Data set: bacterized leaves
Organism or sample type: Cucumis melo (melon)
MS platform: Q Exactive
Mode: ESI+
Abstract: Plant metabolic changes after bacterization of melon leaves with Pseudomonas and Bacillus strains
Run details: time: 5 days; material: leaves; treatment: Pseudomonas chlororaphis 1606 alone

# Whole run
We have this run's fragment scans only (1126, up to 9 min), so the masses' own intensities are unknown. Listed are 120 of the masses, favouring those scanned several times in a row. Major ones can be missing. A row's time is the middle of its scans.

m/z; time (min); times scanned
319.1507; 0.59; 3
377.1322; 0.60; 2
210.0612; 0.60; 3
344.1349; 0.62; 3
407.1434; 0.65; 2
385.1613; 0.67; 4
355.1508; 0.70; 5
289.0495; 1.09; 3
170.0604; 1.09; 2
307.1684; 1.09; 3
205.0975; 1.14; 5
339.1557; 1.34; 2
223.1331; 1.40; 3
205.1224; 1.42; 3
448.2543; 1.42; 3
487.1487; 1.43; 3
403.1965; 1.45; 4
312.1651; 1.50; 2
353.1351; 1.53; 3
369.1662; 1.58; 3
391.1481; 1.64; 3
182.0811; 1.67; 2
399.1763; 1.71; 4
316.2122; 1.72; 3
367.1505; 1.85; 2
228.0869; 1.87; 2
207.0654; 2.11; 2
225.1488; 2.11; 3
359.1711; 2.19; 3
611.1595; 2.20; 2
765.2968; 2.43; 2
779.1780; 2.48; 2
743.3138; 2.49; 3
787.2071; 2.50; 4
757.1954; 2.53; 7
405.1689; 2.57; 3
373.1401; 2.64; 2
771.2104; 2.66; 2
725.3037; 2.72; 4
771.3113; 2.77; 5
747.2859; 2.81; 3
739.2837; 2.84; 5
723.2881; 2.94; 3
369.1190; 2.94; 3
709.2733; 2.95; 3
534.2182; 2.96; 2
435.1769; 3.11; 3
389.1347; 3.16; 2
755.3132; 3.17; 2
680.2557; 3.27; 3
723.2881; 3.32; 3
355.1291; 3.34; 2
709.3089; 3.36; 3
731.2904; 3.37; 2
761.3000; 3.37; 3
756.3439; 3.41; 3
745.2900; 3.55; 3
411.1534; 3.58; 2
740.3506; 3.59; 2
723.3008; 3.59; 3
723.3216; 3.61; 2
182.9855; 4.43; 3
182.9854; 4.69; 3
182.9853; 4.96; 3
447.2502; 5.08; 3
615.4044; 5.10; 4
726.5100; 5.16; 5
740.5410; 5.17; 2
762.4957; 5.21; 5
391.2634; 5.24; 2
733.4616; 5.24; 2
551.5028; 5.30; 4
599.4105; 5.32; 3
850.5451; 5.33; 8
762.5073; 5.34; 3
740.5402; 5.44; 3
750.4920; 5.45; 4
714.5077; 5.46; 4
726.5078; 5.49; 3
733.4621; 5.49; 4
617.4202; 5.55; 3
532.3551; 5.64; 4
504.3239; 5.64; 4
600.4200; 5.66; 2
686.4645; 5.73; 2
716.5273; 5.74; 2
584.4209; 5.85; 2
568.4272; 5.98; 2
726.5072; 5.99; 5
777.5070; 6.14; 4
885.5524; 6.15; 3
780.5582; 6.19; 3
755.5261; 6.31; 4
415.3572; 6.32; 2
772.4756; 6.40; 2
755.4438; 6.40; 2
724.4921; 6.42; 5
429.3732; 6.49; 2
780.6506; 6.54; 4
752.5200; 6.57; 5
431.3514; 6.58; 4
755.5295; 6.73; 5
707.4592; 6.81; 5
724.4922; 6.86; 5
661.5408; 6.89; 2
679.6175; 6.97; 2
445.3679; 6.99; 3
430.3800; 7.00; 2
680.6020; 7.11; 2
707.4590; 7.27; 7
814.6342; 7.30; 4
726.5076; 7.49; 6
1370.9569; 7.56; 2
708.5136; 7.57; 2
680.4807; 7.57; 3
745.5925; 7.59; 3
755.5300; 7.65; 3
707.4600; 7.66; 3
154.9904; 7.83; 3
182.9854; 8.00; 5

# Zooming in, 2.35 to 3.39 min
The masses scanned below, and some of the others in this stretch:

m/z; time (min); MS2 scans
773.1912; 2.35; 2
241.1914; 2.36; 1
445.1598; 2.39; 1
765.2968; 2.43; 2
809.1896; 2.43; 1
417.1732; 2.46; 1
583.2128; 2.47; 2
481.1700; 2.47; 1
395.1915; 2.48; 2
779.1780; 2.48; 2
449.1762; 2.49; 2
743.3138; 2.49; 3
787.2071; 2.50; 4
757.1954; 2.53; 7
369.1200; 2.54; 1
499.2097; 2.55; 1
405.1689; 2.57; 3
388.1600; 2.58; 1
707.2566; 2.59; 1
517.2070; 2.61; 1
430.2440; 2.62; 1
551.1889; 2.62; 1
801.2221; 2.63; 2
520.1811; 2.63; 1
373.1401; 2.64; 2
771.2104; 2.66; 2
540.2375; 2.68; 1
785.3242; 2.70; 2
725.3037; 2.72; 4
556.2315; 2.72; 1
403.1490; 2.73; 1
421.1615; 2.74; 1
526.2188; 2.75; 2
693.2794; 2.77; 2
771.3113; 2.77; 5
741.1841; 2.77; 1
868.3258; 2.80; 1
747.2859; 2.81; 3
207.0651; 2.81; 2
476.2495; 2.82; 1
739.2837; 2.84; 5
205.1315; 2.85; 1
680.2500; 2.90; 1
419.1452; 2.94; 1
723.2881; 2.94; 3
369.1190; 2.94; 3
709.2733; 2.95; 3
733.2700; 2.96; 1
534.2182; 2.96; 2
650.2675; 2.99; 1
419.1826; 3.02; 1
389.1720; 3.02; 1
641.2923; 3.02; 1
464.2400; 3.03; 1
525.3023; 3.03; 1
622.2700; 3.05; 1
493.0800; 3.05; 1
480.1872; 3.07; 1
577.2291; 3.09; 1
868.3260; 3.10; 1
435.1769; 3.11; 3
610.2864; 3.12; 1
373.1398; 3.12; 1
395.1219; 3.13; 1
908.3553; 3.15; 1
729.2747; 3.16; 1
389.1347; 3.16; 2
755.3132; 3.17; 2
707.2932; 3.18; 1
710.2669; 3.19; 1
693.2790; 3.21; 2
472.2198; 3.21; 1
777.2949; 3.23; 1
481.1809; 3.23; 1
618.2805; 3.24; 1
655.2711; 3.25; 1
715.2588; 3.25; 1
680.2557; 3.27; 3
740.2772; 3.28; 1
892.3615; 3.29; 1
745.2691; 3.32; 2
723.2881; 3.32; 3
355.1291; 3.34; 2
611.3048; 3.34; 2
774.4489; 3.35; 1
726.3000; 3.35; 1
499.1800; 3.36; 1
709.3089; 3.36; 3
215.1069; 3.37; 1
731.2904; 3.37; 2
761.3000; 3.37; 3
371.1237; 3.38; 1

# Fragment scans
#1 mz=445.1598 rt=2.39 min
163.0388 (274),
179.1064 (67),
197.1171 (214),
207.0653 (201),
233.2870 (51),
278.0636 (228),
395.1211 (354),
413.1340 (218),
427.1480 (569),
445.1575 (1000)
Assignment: Tentative formulas, best first: C20H26N2NaO8+, score 0.17. Mass differences fit H2O to 427.1480, CH4O to 413.1340.

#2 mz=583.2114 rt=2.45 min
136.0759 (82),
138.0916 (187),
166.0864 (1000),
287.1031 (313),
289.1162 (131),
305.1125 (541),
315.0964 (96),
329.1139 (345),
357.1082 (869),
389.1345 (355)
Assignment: Fragments with one fitting formula: 138.0916 C8H12NO+, 136.0759 C8H10NO+.

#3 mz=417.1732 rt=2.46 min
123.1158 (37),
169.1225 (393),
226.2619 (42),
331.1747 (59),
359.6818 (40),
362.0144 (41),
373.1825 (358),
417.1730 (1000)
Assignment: Ion C17H30NaO10+, likely [M+Na]+ of C17H30O10; structure open. Likely class: Fatty Acyls. This scan alone may not settle the call.

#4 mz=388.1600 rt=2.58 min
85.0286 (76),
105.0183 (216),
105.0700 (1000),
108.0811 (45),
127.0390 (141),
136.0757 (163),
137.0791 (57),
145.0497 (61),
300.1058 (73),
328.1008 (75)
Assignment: Ion C17H26NO9+, likely [M+NH4]+ of C17H22O9; structure open. This scan alone may not settle the call.
Possible structures for C17H22O9 [M+NH4]+ (probability):
  CC(OC1OC(COC(=O)CC(=O)O)C(O)C(O)C1O)c1ccccc1 (in silico) (0.15)
  O=C(O)CC(=O)OCC1OC(OCCc2ccccc2)C(O)C(O)C1O (in silico) (0.03)
  none of these (0.82)

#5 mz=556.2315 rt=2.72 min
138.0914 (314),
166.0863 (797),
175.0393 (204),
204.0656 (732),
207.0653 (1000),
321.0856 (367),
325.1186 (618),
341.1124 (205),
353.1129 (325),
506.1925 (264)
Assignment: Fragment formulas: 207.0653 C11H11O4+, 204.0656 C11H10NO3+, 166.0863 C9H12NO2+. Best ion formula, uncertain: C28H34N3O9+.

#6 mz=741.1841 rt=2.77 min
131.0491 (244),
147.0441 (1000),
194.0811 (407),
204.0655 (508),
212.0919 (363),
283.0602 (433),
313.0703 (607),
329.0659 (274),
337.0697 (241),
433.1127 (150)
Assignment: Fragment formulas: 313.0703 C17H13O6+, 147.0441 C9H7O2+. Ion C39H33O15+, likely [M+H]+ of C39H32O15; structure open. Likely class: Flavonoids.

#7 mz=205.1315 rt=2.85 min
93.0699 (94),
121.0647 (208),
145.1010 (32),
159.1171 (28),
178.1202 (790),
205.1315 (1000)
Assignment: Fragment formulas: 178.1202 C9H17NNaO+, 121.0647 C8H9O+, 93.0699 C7H9+. Best ion formula, uncertain: C10H18N2NaO+.

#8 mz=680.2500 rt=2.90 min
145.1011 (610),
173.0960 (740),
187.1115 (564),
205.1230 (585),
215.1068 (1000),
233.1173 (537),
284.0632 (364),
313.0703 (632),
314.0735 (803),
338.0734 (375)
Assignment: Tentative formulas, best first: C39H38NO10+, score 0.46. Fragments with one fitting formula: 145.1011 C11H13+.

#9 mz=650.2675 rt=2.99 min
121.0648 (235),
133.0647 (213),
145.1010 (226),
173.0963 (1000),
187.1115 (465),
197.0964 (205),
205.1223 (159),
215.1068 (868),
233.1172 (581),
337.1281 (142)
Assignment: Tentative formulas, best first: C28H44NO16+, score 0.46. Fragments with one fitting formula: 145.1010 C11H13+, 121.0648 C8H9O+.

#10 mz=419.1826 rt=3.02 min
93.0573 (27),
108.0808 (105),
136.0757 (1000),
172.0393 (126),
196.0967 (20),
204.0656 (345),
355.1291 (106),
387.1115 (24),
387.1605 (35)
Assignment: Tentative formulas, best first: C21H27N2O7+, score 0.29. Fragments with one fitting formula: 136.0757 C8H10NO+, 108.0808 C7H10N+. Possible markers: 136.0757 (tyrosine immonium).

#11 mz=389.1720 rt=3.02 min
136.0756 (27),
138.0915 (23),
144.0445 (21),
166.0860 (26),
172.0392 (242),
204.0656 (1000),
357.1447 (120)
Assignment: Ion C20H25N2O6+, likely [M+H]+ of C20H24N2O6; structure open.

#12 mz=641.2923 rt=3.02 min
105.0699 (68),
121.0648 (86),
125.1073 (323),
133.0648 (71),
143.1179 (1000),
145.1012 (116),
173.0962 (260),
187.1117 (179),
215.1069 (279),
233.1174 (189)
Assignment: Tentative formulas, best first: C30H45N2O13+, score 0.41. Fragments with one fitting formula: 145.1012 C11H13+, 143.1179 C7H15N2O+, 125.1073 C7H13N2+, 121.0648 C8H9O+, 105.0699 C8H9+.

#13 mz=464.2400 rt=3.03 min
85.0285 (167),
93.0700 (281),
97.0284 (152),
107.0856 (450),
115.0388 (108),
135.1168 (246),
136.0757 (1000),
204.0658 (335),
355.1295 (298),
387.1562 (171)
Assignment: Tentative formulas, best first: C23H34N3O7+, score 0.43. Fragments with one fitting formula: 136.0757 C8H10NO+, 135.1168 C10H15+, 107.0856 C8H11+, 93.0700 C7H9+, 85.0285 C4H5O2+. Possible markers: 136.0757 (tyrosine immonium).

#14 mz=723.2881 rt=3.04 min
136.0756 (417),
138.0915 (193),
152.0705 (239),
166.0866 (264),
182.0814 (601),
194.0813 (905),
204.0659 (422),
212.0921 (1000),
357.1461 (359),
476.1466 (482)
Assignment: Fragments with one fitting formula: 138.0915 C8H12NO+, 136.0756 C8H10NO+. Possible markers: 136.0756 (tyrosine immonium).

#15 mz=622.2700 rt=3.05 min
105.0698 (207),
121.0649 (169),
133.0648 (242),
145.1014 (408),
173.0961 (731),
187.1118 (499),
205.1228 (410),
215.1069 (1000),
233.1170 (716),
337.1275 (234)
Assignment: Peaks explained: 233.1170 C14H17O3+, 215.1069 C14H15O2+, 205.1228 C13H17O2+, 187.1118 C13H15O+, 173.0961 C12H13O+, 145.1014 C11H13+. Best ion formula, uncertain: C27H44NO15+.

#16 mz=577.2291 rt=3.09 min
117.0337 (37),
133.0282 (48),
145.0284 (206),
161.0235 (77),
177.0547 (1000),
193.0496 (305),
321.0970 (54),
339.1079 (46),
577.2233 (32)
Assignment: Peaks explained: 321.0970 C16H17O7+, 193.0496 C10H9O4+, 177.0547 C10H9O3+, 161.0235 C9H5O3+, 145.0284 C9H5O2+, 133.0282 C8H5O2+. Best ion formula, uncertain: C29H37O12+.

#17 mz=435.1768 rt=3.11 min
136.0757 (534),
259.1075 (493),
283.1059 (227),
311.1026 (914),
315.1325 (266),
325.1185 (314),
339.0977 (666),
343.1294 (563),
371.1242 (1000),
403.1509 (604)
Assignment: Fragment formulas: 403.1509 C20H23N2O7+, 371.1242 C19H19N2O6+, 343.1294 C18H19N2O5+, 339.0977 C18H15N2O5+, 259.1075 C14H15N2O3+, 136.0757 C8H10NO+. Ion C21H27N2O8+, likely [M+H]+ of C21H26N2O8; structure open.

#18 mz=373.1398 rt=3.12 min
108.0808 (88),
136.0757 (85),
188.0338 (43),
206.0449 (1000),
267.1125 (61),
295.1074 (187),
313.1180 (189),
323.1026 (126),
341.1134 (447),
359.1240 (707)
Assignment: Fragments: 359.1240 C18H19N2O6+, 341.1134 C18H17N2O5+, 323.1026 C18H15N2O4+, 313.1180 C17H17N2O4+, 295.1074 C17H15N2O3+, 206.0449 C10H8NO4+. Ion C19H21N2O6+, likely [M+H]+ of C19H20N2O6; structure open.

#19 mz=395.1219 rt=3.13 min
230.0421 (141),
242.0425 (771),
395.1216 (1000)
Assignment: Elutes with scan 18, and together they fit one molecule, C19H20N2O6, as [M+H]+ there and [M+Na]+ here. The ion is then C19H20N2NaO6+.

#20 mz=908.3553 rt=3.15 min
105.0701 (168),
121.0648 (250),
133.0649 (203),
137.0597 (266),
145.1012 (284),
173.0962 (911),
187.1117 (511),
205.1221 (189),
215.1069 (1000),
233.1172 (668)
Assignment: Fragments with one fitting formula: 145.1012 C11H13+, 121.0648 C8H9O+, 105.0701 C8H9+.

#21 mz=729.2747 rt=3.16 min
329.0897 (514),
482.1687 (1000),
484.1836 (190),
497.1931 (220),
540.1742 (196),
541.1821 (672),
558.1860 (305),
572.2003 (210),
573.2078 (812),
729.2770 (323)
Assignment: Ion C36H42N4NaO11+, likely [M+Na]+ of C36H42N4O11; structure open. This ion alone may not settle the call.

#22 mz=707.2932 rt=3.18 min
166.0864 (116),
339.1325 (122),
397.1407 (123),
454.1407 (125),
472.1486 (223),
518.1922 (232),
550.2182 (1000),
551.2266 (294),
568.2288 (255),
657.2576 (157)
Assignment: Elutes with scan 21, and together they fit one molecule, C36H42N4O11, as [M+Na]+ there and [M+H]+ here. The ion is then C36H43N4O11+.

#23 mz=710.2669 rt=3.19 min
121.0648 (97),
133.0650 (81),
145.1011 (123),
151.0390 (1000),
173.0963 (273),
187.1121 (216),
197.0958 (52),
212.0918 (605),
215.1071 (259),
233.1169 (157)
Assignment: Fragments: 233.1169 C14H17O3+, 215.1071 C14H15O2+, 212.0918 C10H14NO4+, 187.1121 C13H15O+, 173.0963 C12H13O+, 151.0390 C8H7O3+. Best ion formula, uncertain: C33H44NO16+.

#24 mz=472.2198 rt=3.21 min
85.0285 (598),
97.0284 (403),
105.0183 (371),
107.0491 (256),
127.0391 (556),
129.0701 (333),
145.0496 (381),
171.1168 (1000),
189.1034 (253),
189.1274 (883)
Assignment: Peaks explained: 189.1274 C13H17O+, 171.1168 C13H15+, 127.0391 C6H7O3+, 85.0285 C4H5O2+. Best ion formula, uncertain: C22H34NO10+.

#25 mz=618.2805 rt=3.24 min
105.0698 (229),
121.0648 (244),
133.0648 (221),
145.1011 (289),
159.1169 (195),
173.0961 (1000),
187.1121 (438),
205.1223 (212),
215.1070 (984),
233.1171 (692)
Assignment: Fragments with one fitting formula: 159.1169 C12H15+, 145.1011 C11H13+, 121.0648 C8H9O+, 105.0698 C8H9+.

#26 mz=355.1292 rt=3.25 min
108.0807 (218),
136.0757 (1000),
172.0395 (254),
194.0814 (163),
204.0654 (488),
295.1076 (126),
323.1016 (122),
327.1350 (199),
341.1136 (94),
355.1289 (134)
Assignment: Best ion formula, uncertain: C19H19N2O5+. This ion alone may not settle the call.

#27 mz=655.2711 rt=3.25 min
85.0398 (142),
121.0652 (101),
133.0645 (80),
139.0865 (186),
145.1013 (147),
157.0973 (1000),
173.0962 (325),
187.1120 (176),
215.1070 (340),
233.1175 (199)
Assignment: Tentative formulas, best first: C30H43N2O14+, score 0.44. Fragments with one fitting formula: 157.0973 C7H13N2O2+, 145.1013 C11H13+, 121.0652 C8H9O+, 85.0398 C3H5N2O+.

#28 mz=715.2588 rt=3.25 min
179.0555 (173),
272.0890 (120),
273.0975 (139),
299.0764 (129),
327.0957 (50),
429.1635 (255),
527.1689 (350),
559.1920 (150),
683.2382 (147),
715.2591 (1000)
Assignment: Best ion formula, uncertain: C35H40N4NaO11+.

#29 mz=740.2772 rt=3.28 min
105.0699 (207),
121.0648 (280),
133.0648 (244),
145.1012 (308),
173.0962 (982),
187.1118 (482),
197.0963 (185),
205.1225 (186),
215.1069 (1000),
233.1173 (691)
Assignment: Tentative formulas, best first: C34H46NO17+, score 0.81. Top candidate: [M+NH4]+ of C34H42O17. Fragments with one fitting formula: 145.1012 C11H13+, 121.0648 C8H9O+, 105.0699 C8H9+.

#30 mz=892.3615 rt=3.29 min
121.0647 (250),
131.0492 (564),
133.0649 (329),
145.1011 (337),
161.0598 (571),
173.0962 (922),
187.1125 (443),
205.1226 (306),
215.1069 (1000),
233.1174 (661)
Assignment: Fragments: 233.1174 C14H17O3+, 215.1069 C14H15O2+, 173.0962 C12H13O+, 161.0598 C10H9O2+. Best ion formula, uncertain: C43H58NO19+.

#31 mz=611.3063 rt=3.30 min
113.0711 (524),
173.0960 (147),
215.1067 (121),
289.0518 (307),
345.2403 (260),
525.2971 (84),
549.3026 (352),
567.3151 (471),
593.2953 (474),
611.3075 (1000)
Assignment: Ion C29H48NaO12+, likely [M+Na]+ of C29H48O12; structure open. This scan alone may not settle the call.

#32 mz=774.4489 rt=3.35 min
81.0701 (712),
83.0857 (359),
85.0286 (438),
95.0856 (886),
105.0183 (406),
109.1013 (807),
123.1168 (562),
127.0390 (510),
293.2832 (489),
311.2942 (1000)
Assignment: Fragments with one fitting formula: 127.0390 C6H7O3+, 123.1168 C9H15+, 109.1013 C8H13+, 95.0856 C7H11+, 81.0701 C6H9+.

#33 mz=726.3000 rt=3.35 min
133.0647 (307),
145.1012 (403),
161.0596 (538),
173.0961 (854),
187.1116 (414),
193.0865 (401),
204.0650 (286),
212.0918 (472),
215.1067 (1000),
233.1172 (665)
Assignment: Tentative formulas, best first: C34H48NO16+, score 0.14. Fragments with one fitting formula: 145.1012 C11H13+.

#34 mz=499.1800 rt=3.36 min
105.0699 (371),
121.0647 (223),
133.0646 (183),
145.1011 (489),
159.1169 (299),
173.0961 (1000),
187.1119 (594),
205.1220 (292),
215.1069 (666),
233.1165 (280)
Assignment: Best ion formula, uncertain: C23H31O12+.

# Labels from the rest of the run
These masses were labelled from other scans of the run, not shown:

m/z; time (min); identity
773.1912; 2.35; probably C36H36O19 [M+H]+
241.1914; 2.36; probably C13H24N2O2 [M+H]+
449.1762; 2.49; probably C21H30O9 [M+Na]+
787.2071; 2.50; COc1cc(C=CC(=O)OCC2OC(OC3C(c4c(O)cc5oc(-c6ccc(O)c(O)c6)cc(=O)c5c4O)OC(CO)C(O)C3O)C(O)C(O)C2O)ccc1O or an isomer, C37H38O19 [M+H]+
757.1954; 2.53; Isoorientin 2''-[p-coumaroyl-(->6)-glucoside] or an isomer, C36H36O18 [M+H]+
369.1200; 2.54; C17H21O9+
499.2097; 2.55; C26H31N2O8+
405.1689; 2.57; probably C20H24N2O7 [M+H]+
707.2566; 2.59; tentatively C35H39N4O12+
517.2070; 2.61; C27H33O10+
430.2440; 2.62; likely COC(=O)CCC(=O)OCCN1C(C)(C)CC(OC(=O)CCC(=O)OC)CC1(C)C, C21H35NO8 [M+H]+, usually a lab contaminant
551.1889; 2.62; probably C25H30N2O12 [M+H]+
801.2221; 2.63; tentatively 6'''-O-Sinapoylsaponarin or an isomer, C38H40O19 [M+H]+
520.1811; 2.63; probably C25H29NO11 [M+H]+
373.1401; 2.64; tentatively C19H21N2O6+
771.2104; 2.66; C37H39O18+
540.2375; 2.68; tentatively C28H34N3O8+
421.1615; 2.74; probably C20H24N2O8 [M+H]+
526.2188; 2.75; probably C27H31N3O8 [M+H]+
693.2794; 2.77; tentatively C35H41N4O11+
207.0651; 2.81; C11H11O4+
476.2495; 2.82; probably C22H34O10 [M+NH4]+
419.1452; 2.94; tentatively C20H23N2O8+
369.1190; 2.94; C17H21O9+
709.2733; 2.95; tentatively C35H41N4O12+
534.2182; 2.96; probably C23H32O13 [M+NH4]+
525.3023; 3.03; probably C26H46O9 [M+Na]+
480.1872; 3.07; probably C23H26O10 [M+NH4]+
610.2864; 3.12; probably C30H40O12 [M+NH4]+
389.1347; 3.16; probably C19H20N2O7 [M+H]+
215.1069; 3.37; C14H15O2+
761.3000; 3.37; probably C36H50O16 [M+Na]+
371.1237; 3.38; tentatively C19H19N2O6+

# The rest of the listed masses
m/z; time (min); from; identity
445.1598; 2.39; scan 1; unknown
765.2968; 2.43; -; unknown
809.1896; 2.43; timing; probably [M+Na]+ of the molecule that gives 787.2071 (C37H38O19)
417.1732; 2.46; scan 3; probably C17H30O10 [M+Na]+
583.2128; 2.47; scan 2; unknown
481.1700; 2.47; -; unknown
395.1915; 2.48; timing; probably [M+H]+ of the molecule that gives 417.1732 (C17H30O10)
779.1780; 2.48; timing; probably [M+Na]+ of the molecule that gives 757.1954 (C36H36O18)
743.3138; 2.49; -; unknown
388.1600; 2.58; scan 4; probably C17H22O9 [M+NH4]+
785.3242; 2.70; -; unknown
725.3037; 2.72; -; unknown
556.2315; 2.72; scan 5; tentatively C28H34N3O9+
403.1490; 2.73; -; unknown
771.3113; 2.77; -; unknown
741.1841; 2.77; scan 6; probably C39H32O15 [M+H]+
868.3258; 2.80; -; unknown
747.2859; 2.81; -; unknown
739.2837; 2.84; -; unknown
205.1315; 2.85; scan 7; tentatively C10H18N2NaO+
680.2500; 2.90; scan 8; unknown
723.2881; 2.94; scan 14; unknown
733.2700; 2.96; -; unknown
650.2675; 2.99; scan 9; unknown
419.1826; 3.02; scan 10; unknown
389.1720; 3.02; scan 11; probably C20H24N2O6 [M+H]+
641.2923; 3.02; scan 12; unknown
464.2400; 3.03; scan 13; unknown
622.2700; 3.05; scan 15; tentatively C27H44NO15+
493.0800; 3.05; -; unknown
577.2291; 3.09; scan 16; tentatively C29H37O12+
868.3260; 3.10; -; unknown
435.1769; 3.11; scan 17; probably C21H26N2O8 [M+H]+
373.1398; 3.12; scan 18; probably C19H20N2O6 [M+H]+
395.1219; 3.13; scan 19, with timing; probably [M+Na]+ of the molecule that gives 373.1398 (C19H20N2O6)
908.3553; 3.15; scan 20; unknown
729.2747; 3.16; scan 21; probably C36H42N4O11 [M+Na]+
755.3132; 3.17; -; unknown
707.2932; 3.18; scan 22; probably C36H42N4O11 [M+H]+
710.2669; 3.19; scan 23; tentatively C33H44NO16+
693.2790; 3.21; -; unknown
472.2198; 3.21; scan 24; tentatively C22H34NO10+
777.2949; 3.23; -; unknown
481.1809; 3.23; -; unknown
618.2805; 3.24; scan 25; unknown
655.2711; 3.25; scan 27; unknown
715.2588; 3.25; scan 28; tentatively C35H40N4NaO11+
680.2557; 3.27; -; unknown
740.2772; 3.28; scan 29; unknown
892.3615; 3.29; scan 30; tentatively C43H58NO19+
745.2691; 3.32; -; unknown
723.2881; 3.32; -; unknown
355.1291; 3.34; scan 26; tentatively C19H19N2O5+
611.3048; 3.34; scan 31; probably C29H48O12 [M+Na]+
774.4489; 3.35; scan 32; unknown
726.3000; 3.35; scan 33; unknown
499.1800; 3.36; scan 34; tentatively C23H31O12+
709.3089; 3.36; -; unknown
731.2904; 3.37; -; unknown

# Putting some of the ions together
- At 2.46 min, 2 masses probably come from one molecule, C17H30O10: 417.1732 [M+Na]+ and 395.1915 [M+H]+.
- At 2.50 min, 2 masses probably come from one molecule, COc1cc(C=CC(=O)OCC2OC(OC3C(c4c(O)cc5oc(-c6ccc(O)c(O)c6)cc(=O)c5c4O)OC(CO)C(O)C3O)C(O)C(O)C2O)ccc1O or an isomer (C37H38O19): 787.2071 [M+H]+ and 809.1896 [M+Na]+.
- At 2.53 min, 2 masses probably come from one molecule, Isoorientin 2''-[p-coumaroyl-(->6)-glucoside] or an isomer (C36H36O18): 757.1954 [M+H]+ and 779.1780 [M+Na]+.
- At 3.12 min, 2 masses probably come from one molecule, C19H20N2O6: 373.1398 [M+H]+ and 395.1219 [M+Na]+.